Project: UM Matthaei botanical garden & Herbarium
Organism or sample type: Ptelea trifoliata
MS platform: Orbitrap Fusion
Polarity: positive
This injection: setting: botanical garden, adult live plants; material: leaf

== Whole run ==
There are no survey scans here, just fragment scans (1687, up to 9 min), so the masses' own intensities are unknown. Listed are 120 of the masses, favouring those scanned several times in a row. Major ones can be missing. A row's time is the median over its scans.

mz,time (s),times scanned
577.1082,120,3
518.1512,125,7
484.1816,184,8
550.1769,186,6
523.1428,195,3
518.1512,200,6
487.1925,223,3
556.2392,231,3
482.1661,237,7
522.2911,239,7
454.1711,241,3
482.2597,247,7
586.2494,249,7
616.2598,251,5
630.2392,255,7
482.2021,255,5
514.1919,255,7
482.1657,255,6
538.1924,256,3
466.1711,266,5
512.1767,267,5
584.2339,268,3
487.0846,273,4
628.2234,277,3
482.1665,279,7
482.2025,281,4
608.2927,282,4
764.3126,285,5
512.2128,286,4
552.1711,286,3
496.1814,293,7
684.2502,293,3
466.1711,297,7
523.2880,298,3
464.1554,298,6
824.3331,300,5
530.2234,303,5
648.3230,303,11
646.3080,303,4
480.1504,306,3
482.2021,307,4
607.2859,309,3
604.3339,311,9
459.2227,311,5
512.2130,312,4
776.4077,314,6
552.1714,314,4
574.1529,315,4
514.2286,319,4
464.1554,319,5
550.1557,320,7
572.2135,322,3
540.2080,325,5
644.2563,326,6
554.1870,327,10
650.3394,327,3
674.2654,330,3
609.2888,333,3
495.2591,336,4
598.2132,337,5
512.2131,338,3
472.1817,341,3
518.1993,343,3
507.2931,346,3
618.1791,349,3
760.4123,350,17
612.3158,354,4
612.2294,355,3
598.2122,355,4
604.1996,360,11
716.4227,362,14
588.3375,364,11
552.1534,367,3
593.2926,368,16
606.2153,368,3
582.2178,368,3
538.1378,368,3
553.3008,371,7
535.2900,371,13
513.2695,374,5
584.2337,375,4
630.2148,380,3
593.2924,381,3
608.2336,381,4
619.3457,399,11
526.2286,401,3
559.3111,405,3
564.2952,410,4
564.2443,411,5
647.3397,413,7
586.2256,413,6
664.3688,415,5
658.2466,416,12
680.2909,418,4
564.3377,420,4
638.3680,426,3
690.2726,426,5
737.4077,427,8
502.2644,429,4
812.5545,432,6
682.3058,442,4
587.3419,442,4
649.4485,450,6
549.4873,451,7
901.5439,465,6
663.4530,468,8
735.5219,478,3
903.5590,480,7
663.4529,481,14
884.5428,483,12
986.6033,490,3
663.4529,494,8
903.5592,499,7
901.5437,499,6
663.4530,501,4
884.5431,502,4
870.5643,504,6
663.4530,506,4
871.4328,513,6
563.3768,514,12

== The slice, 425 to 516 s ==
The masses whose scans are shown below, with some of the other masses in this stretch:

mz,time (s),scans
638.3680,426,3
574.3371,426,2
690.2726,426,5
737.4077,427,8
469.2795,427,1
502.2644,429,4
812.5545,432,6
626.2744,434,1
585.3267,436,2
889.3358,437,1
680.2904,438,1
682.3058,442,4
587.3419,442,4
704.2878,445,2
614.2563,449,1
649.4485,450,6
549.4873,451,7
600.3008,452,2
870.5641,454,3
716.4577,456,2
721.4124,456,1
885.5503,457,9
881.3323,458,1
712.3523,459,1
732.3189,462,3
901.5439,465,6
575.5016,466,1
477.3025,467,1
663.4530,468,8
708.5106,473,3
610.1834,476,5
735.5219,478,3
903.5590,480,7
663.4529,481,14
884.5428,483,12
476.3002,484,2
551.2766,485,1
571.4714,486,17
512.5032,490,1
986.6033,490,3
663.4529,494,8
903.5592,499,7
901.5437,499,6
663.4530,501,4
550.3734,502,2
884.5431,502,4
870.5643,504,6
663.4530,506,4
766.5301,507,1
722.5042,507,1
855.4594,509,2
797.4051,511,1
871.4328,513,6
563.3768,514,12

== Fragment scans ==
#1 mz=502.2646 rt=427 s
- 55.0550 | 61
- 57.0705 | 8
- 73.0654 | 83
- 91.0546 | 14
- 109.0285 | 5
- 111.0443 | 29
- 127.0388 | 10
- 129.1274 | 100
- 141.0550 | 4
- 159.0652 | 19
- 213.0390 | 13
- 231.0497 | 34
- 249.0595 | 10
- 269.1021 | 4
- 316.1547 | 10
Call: Ion C24H40NO10+, likely [M+NH4]+ of C24H36O10; structure open. Estimated probability 0.86.
Peak formulas, by exact mass:
  55.0550 C4H7+
  57.0705 C4H9+
  73.0654 C4H9O+
  91.0546 C7H7+
  109.0285 C6H5O2+
  111.0443 C6H7O2+
  127.0388 C6H7O3+
  129.1274 C8H17O+
  141.0550 C7H9O3+
  159.0652 C7H11O4+
  213.0390 C9H9O6+
  231.0497 C9H11O7+
  249.0595 C9H13O8+
  269.1021 C13H17O6+

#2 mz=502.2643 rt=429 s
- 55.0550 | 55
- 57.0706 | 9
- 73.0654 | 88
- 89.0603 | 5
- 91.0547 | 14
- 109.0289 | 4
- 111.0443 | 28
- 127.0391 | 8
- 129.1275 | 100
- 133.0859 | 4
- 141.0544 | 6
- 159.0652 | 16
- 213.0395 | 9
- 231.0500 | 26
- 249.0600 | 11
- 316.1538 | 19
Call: Ion C24H40NO10+, likely [M+NH4]+ of C24H36O10; structure open. Estimated probability 0.86.
Peak formulas, by exact mass:
  55.0550 C4H7+
  57.0706 C4H9+
  73.0654 C4H9O+
  89.0603 C4H9O2+
  91.0547 C7H7+
  109.0289 C6H5O2+
  111.0443 C6H7O2+
  127.0391 C6H7O3+
  129.1275 C8H17O+
  133.0859 C6H13O3+
  141.0544 C7H9O3+
  159.0652 C7H11O4+
  213.0395 C9H9O6+
  231.0500 C9H11O7+
  249.0600 C9H13O8+

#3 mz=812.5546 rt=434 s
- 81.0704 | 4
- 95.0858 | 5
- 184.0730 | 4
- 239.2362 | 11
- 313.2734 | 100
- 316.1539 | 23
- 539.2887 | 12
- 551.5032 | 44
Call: Composition C41H82NO12S+; not identified further. Estimated probability 0.96. Likely class: Glycerolipids.
Peak formulas, by exact mass:
  81.0704 C6H9+
  95.0858 C7H11+
  239.2362 C16H31O+
  313.2734 C19H37O3+
  316.1539 C18H22NO4+
  539.2887 C25H47O10S+
  551.5032 C35H67O4+

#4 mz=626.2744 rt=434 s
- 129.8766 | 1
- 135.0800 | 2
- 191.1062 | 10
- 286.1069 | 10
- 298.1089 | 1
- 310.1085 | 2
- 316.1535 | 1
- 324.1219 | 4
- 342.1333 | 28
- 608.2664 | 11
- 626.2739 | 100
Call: Ion C37H40NO8+, likely [M+H]+ of C37H39NO8; structure open. Estimated probability 0.74.
Candidates for C37H39NO8 [M+H]+, with the chance of each:
  CCOc1cc(C2C(C(=O)OCCc3ccccc3)=C(C)NC3=C2C(=O)CC(c2ccc(OC)c(OC)c2)C3)ccc1OC(C)=O, p=0.46
  CCOc1cc(C2C3=C(CC(c4ccc(OC)c(OC)c4)CC3=O)N=C(C)C2C(=O)OCCc2ccccc2)ccc1OC(C)=O, p=0.15
  other, p=0.39
Peak formulas, by exact mass:
  135.0800 C9H11O+
  191.1062 C12H15O2+
  286.1069 C16H16NO4+
  298.1089 C17H16NO4+
  310.1085 C18H16NO4+
  316.1535 C18H22NO4+
  324.1219 C19H18NO4+
  342.1333 C19H20NO5+
  608.2664 C37H38NO7+ loss of H2O
  626.2739 C37H40NO8+ (precursor)

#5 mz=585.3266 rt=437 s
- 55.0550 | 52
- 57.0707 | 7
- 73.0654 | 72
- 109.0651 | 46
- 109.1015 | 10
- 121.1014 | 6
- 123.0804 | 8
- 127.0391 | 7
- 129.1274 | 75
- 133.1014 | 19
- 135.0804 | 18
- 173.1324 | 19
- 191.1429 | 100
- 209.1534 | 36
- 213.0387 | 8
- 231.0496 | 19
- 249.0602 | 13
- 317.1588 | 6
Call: Tentative formulas, best first: C30H49O11+, score 0.78. If C30H49O11+: assigned ions: 317.1588 C15H25O7+, 249.0602 C9H13O8+, 231.0496 C9H11O7+, 213.0387 C9H9O6+, 209.1534 C13H21O2+, 191.1429 C13H19O+, 173.1324 C13H17+, 135.0804 C9H11O+, 133.1014 C10H13+, 129.1274 C8H17O+, 127.0391 C6H7O3+, 123.0804 C8H11O+, 121.1014 C9H13+, 109.1015 C8H13+, 109.0651 C7H9O+, 73.0654 C4H9O+, 57.0707 C4H9+, 55.0550 C4H7+.

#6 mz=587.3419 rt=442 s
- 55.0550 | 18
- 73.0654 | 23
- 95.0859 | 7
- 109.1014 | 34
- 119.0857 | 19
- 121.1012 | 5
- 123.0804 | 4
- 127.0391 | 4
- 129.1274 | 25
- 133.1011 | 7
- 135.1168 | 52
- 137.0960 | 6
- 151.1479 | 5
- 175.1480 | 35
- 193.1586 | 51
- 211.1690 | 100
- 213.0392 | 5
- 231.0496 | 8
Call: Composition C30H51O11+; not identified further. Estimated probability 0.93.
Peak formulas, by exact mass:
  55.0550 C4H7+
  73.0654 C4H9O+
  95.0859 C7H11+
  109.1014 C8H13+
  119.0857 C9H11+
  121.1012 C9H13+
  123.0804 C8H11O+
  127.0391 C6H7O3+
  129.1274 C8H17O+
  133.1011 C10H13+
  135.1168 C10H15+
  137.0960 C9H13O+
  151.1479 C11H19+
  175.1480 C13H19+
  193.1586 C13H21O+
  211.1690 C13H23O2+
  213.0392 C9H9O6+
  231.0496 C9H11O7+

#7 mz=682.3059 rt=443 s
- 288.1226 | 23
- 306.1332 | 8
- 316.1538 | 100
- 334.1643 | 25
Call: Tentative formulas, best first: C33H48NO14+, score 0.67; C28H48N3O16+, score 0.15. If C33H48NO14+: fragment formulas: 334.1643 C18H24NO5+, 316.1538 C18H22NO4+, 306.1332 C16H20NO5+, 288.1226 C16H18NO4+.

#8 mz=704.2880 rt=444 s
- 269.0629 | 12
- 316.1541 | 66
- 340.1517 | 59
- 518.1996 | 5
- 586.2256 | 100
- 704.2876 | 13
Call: Tentative formulas, best first: C33H47NNaO14+, score 0.19.

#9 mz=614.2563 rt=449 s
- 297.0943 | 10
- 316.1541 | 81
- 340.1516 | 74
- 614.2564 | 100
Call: Tentative formulas, best first: C27H40N3O13+, score 0.14.

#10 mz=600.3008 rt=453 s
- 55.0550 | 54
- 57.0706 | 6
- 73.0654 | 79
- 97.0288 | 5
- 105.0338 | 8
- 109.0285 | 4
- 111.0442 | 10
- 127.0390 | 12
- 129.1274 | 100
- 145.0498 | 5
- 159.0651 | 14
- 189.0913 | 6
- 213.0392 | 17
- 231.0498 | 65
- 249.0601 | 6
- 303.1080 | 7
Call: Ion C29H46NO12+, likely [M+NH4]+ of C29H42O12; structure open. Estimated probability 0.95.
Peak formulas, by exact mass:
  55.0550 C4H7+
  57.0706 C4H9+
  73.0654 C4H9O+
  97.0288 C5H5O2+
  105.0338 C7H5O+
  109.0285 C6H5O2+
  111.0442 C6H7O2+
  127.0390 C6H7O3+
  129.1274 C8H17O+
  145.0498 C6H9O4+
  159.0651 C7H11O4+
  189.0913 C12H13O2+
  213.0392 C9H9O6+
  231.0498 C9H11O7+
  249.0601 C9H13O8+
  303.1080 C13H19O8+

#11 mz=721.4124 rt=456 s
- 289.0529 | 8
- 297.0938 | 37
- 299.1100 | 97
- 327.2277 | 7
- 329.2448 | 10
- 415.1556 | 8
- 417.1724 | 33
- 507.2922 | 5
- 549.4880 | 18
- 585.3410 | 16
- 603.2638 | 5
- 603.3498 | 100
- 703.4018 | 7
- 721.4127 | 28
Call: Ion C37H62NaO12+, likely [M+Na]+ of C37H62O12; structure open. This ion alone may not settle the call. Estimated probability 0.83.
Peak formulas, by exact mass:
  289.0529 C9H14NaO9+
  297.0938 C12H18NaO7+
  299.1100 C12H20NaO7+
  329.2448 C20H34NaO2+
  417.1724 C17H30NaO10+
  507.2922 C26H44NaO8+
  603.3498 C32H52NaO9+ loss of C5H10O3
  703.4018 C37H60NaO11+ loss of H2O
  721.4127 C37H62NaO12+ (precursor)

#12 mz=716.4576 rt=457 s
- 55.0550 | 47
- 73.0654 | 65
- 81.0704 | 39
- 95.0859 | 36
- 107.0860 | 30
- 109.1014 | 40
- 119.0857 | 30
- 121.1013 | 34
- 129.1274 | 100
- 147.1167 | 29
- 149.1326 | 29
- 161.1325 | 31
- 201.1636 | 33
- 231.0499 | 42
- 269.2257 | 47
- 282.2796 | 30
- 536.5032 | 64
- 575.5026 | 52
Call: Comes out with scan 11, and together they fit one molecule, C37H62O12, as [M+Na]+ there and [M+NH4]+ here. So this ion is probably C37H66NO12+.
Peak formulas, by exact mass:
  55.0550 C4H7+
  73.0654 C4H9O+
  81.0704 C6H9+
  95.0859 C7H11+
  107.0860 C8H11+
  109.1014 C8H13+
  119.0857 C9H11+
  121.1013 C9H13+
  129.1274 C8H17O+
  147.1167 C11H15+
  149.1326 C11H17+
  161.1325 C12H17+
  201.1636 C15H21+
  231.0499 C9H11O7+
  269.2257 C20H29+
  282.2796 C18H36NO+

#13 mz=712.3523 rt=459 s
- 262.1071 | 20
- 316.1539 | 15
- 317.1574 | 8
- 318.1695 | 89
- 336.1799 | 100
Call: Tentative formulas, best first: C33H55NNaO14+, score 0.14.

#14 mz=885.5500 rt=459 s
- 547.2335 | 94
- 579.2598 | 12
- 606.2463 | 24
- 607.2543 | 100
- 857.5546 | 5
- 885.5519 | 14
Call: Tentatively Pheophytin-b, C=Cc1c(C)c2cc3nc(c4c5[nH]c(cc6nc(cc1[nH]2)C(C=O)=C6CC)c(C)c5C(=O)C4C(=O)OC)C(CCC(=O)OCC=C(C)CCCC(C)CCCC(C)CCCC(C)C)C3C or a related isomer (C55H72N4O6, [M+H]+). Estimated probability 0.67. Likely class: Tetrapyrroles and derivatives.
Peak formulas, by exact mass:
  547.2335 C33H31N4O4+
  579.2598 C34H35N4O5+
  606.2463 C35H34N4O6+•
  607.2543 C35H35N4O6+
  857.5546 C54H73N4O5+ loss of CO
  885.5519 C55H73N4O6+ (precursor)

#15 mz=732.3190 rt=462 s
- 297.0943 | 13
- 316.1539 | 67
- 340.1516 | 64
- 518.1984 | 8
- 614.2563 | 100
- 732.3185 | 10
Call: Tentative formulas, best first: C35H51NNaO14+, score 0.08.

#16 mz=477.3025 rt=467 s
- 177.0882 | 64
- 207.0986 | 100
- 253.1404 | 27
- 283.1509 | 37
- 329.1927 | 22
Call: Unknown.

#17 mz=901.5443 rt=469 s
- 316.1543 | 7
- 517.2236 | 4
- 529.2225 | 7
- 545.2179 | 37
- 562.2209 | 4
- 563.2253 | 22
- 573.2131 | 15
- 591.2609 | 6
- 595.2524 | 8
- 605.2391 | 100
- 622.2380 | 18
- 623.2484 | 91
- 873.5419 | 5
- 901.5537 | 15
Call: Ion formula probably C55H73N4O7+. Estimated probability 0.64.
Candidates for C55H72N4O7 [M+H]+, with the chance of each:
  C=Cc1c(C)c2cc3nc(c4c5[nH]c(cc6nc(cc1[nH]2)C(C=O)=C6CC)c(C)c5C(=O)C4(O)C(=O)OC)C(CCC(=O)OCC=C(C)CCCC(C)CCCC(C)CCCC(C)C)C3C, p=0.43
  other, p=0.57
Peak formulas, by exact mass:
  316.1543 C18H22NO4+
  545.2179 C33H29N4O4+
  562.2209 C35H32NO6+
  573.2131 C34H29N4O5+
  591.2609 C35H35N4O5+
  605.2391 C35H33N4O6+
  623.2484 C35H35N4O7+
  901.5537 C55H73N4O7+ (precursor)

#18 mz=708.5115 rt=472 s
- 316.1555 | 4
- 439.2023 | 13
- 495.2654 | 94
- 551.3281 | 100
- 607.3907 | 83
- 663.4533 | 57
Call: Losses from the precursor: C2H7N to 663.4533. Tentative formulas, best first: C44H71NO4P+, score 0.14.

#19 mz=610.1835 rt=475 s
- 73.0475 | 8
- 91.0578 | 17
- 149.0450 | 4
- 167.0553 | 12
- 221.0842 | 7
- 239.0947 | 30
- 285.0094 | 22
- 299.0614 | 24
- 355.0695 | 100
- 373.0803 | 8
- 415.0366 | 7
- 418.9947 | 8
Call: Likely siloxane background ion. Estimated probability 0.95.

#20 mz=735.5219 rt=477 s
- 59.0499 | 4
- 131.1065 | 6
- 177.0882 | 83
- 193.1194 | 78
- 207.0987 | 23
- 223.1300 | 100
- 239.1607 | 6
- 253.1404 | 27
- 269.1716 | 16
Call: Ion formula probably C37H76NaO12+. This ion alone may not settle the call. Estimated probability 0.53.
Peak formulas, by exact mass:
  59.0499 C3H7O+
  131.1065 C7H15O2+
  269.1716 C13H26NaO4+

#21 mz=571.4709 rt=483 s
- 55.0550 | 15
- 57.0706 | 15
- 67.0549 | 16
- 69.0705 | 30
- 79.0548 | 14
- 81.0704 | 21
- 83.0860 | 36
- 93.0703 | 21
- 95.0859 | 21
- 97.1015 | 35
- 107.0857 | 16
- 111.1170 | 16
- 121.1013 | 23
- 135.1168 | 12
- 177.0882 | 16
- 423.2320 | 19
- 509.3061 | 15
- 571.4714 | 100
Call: Ion formula probably C37H63O4+.
Peak formulas, by exact mass:
  55.0550 C4H7+
  57.0706 C4H9+
  67.0549 C5H7+
  69.0705 C5H9+
  79.0548 C6H7+
  81.0704 C6H9+
  83.0860 C6H11+
  93.0703 C7H9+
  95.0859 C7H11+
  97.1015 C7H13+
  107.0857 C8H11+
  111.1170 C8H15+
  121.1013 C9H13+
  135.1168 C10H15+
  571.4714 C37H63O4+ (precursor)

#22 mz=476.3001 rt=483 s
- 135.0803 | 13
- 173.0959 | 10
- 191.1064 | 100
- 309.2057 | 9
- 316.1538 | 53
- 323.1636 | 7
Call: Composition C27H42NO6+; not identified further. Estimated probability 1.00. Likely class: Benzene and substituted derivatives.
Peak formulas, by exact mass:
  135.0803 C9H11O+
  173.0959 C12H13O+
  191.1064 C12H15O2+
  309.2057 C18H29O4+ loss of C9H13NO2
  316.1538 C18H22NO4+ loss of C9H20O2

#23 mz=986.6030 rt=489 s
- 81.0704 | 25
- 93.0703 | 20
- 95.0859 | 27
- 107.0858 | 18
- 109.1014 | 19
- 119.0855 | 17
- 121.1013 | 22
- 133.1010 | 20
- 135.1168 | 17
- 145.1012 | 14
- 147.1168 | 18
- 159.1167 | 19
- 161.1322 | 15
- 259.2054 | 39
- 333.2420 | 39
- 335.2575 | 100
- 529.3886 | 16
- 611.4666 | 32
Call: Low-mass fragments fit 161.1322 C12H17+, 159.1167 C12H15+, 147.1168 C11H15+, 145.1012 C11H13+, 135.1168 C10H15+, 133.1010 C10H13+, 121.1013 C9H13+, 119.0855 C9H11+, 109.1014 C8H13+, 107.0858 C8H11+, 95.0859 C7H11+, 93.0703 C7H9+, 81.0704 C6H9+.

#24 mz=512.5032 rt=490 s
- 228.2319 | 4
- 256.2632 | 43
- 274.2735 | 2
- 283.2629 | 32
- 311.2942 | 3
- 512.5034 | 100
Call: Composition C32H66NO3+; not identified further. Estimated probability 0.99.
Peak formulas, by exact mass:
  228.2319 C14H30NO+
  256.2632 C16H34NO+
  274.2735 C16H36NO2+
  283.2629 C18H35O2+
  311.2942 C20H39O2+
  512.5034 C32H66NO3+ (precursor)

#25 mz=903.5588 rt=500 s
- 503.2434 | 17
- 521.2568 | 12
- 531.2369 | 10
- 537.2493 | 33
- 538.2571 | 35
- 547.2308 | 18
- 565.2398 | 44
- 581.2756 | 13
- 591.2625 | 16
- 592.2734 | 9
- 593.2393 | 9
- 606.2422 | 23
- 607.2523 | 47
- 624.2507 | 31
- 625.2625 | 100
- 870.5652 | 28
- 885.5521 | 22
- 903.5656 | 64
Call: Ion formula probably C55H75N4O7+.

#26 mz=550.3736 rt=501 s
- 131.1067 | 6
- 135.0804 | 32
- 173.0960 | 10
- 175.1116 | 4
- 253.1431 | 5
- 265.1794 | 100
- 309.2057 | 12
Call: [M+NH4]+ of C31H48O7; best candidate, uncertain: CCCCOCCOCC(O)COc1ccc(C(C)(C)c2ccc(OCC(O)COCCCC)cc2)cc1. Estimated probability 0.65. Likely class: Benzene and substituted derivatives.
Candidates for C31H48O7 [M+NH4]+, with the chance of each:
  CCCCOCCOCC(O)COc1ccc(C(C)(C)c2ccc(OCC(O)COCCCC)cc2)cc1, p=0.65
  CC(C)COCCOCC(O)COc1ccc(C(C)(C)c2ccc(OCC(O)COCC(C)C)cc2)cc1 (in silico), p=0.03
  other, p=0.32
Peak formulas, by exact mass:
  131.1067 C7H15O2+
  135.0804 C9H11O+
  173.0960 C12H13O+
  175.1116 C12H15O+
  253.1431 C14H21O4+
  265.1794 C16H25O3+
  309.2057 C18H29O4+

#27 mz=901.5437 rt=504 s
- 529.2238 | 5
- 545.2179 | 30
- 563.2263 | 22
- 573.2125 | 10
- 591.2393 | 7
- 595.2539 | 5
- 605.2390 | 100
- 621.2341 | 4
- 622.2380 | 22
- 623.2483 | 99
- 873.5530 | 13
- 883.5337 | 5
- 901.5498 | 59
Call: Ion formula probably C55H73N4O7+. Estimated probability 0.64.
Candidates for C55H72N4O7 [M+H]+, with the chance of each:
  C=Cc1c(C)c2cc3nc(c4c5[nH]c(cc6nc(cc1[nH]2)C(C=O)=C6CC)c(C)c5C(=O)C4(O)C(=O)OC)C(CCC(=O)OCC=C(C)CCCC(C)CCCC(C)CCCC(C)C)C3C, p=0.43
  other, p=0.57
Peak formulas, by exact mass:
  545.2179 C33H29N4O4+
  573.2125 C34H29N4O5+
  591.2393 C37H35O7+
  595.2539 C34H35N4O6+
  605.2390 C35H33N4O6+
  621.2341 C35H33N4O7+
  623.2483 C35H35N4O7+
  873.5530 C54H73N4O6+ loss of CO
  883.5337 C55H71N4O6+ loss of H2O
  901.5498 C55H73N4O7+ (precursor)

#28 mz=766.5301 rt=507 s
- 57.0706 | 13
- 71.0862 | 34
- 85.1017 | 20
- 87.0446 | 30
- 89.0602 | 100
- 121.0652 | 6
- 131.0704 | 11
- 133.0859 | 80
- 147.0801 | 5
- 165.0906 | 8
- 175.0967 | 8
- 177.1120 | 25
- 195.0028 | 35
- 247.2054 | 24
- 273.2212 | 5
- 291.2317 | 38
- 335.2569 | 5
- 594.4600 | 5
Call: Tentatively CCCCCCCCCc1ccc(OCCOCCOCCOCCOCCOCCOCCOCCOCCOCCOCCOCCO)cc1 or a related isomer (C39H72O13, [M+NH4]+). Estimated probability 0.52.
Candidates for C39H72O13 [M+NH4]+, with the chance of each:
  CCCCCCCCCc1ccc(OCCOCCOCCOCCOCCOCCOCCOCCOCCOCCOCCOCCO)cc1, p=0.33
  CCCCCCC(C)(C)c1ccc(OCCOCCOCCOCCOCCOCCOCCOCCOCCOCCOCCOCCO)cc1, p=0.04
  other, p=0.63
Peak formulas, by exact mass:
  57.0706 C4H9+
  71.0862 C5H11+
  85.1017 C6H13+
  87.0446 C4H7O2+
  89.0602 C4H9O2+
  121.0652 C8H9O+
  131.0704 C6H11O3+
  133.0859 C6H13O3+
  147.0801 C10H11O+
  165.0906 C10H13O2+
  175.0967 C8H15O4+
  177.1120 C8H17O4+
  247.2054 C17H27O+
  273.2212 C19H29O+
  291.2317 C19H31O2+
  335.2569 C21H35O3+
  594.4600 C31H64NO9+ loss of C8H12O4

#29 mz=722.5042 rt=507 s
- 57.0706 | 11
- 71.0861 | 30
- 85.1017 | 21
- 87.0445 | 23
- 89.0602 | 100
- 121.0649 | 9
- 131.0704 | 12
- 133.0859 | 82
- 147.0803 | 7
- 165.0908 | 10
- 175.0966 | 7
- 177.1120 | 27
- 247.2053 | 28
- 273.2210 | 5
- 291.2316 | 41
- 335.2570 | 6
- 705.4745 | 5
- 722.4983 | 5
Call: Tentatively CCCCCCCCCc1ccc(OCCOCCOCCOCCOCCOCCOCCOCCOCCOCCOCCO)cc1 or a related isomer (C37H68O12, [M+NH4]+). Estimated probability 0.52. Likely class: Phenol ethers.
Candidates for C37H68O12 [M+NH4]+, with the chance of each:
  CCCCCCCCCc1ccc(OCCOCCOCCOCCOCCOCCOCCOCCOCCOCCOCCO)cc1, p=0.37
  CCCCCCC(C)(C)c1ccc(OCCOCCOCCOCCOCCOCCOCCOCCOCCOCCOCCO)cc1, p=0.11
  CCC(C)CCC(CC)c1ccc(OCCOCCOCCOCCOCCOCCOCCOCCOCCOCCOCCO)cc1, p=0.06
  other, p=0.46
Peak formulas, by exact mass:
  57.0706 C4H9+
  71.0861 C5H11+
  85.1017 C6H13+
  87.0445 C4H7O2+
  89.0602 C4H9O2+
  121.0649 C8H9O+
  131.0704 C6H11O3+
  133.0859 C6H13O3+
  147.0803 C10H11O+
  165.0908 C10H13O2+
  175.0966 C8H15O4+
  177.1120 C8H17O4+
  247.2053 C17H27O+
  273.2210 C19H29O+
  291.2316 C19H31O2+
  335.2570 C21H35O3+
  722.4983 C37H72NO12+ (precursor)

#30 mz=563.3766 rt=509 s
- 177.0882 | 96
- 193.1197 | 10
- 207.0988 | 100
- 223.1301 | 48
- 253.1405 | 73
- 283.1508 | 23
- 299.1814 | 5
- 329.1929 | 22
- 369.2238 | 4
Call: Tentative formulas, best first: C27H56NaO10+, score 0.51. Top candidate: [M+Na]+ of C27H56O10.

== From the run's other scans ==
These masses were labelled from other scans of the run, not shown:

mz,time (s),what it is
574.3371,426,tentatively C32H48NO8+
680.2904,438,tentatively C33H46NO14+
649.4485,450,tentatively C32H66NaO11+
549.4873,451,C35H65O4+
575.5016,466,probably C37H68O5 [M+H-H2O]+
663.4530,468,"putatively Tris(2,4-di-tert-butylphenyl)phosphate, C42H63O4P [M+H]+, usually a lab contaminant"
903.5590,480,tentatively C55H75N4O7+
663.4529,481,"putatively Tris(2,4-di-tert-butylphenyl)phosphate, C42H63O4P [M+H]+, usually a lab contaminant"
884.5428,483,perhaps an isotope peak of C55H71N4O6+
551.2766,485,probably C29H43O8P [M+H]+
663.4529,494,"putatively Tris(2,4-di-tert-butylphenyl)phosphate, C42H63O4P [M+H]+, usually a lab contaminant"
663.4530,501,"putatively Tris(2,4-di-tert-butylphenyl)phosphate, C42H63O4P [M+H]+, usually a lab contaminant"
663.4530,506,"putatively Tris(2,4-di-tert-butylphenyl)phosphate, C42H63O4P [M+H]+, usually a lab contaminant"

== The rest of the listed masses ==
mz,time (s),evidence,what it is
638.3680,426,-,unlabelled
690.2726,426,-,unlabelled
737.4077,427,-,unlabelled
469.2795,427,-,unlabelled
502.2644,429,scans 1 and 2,probably C24H36O10 [M+NH4]+
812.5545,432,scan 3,C41H82NO12S+
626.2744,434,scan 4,probably C37H39NO8 [M+H]+
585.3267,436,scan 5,unlabelled
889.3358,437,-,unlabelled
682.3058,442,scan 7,unlabelled
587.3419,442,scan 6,C30H51O11+
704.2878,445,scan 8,unlabelled
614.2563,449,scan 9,unlabelled
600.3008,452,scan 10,probably C29H42O12 [M+NH4]+
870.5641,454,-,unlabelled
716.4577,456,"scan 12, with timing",probably [M+NH4]+ of the molecule that gives 721.4124 (C37H62O12)
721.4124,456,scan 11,probably C37H62O12 [M+Na]+
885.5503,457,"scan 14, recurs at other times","tentatively Pheophytin-b or an isomer, C55H72N4O6 [M+H]+ (perhaps background, or a peak's tail)"
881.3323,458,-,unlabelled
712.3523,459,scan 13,unlabelled
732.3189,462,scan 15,unlabelled
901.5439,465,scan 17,tentatively C55H73N4O7+
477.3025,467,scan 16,unlabelled
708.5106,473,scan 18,unlabelled
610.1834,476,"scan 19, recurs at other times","probably a siloxane background ion (perhaps background, or a peak's tail)"
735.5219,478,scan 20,tentatively C37H76NaO12+
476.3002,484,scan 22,C27H42NO6+
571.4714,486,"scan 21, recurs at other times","tentatively C37H63O4+ (perhaps background, or a peak's tail)"
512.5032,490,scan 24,C32H66NO3+
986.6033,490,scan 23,unlabelled
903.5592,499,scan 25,tentatively C55H75N4O7+
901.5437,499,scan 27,tentatively C55H73N4O7+
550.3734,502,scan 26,"tentatively CCCCOCCOCC(O)COc1ccc(C(C)(C)c2ccc(OCC(O)COCCCC)cc2)cc1, C31H48O7 [M+NH4]+, usually a lab contaminant"
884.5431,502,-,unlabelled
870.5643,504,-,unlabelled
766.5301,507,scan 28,"tentatively CCCCCCCCCc1ccc(OCCOCCOCCOCCOCCOCCOCCOCCOCCOCCOCCOCCO)cc1 or an isomer, C39H72O13 [M+NH4]+, usually a lab contaminant"
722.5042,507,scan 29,"tentatively CCCCCCCCCc1ccc(OCCOCCOCCOCCOCCOCCOCCOCCOCCOCCOCCO)cc1 or an isomer, C37H68O12 [M+NH4]+, usually a lab contaminant"
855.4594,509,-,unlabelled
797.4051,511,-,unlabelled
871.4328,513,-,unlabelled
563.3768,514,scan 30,unlabelled

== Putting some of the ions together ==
- At 456 s, 2 masses probably come from one molecule, C37H62O12: 721.4124 [M+Na]+ and 716.4577 [M+NH4]+.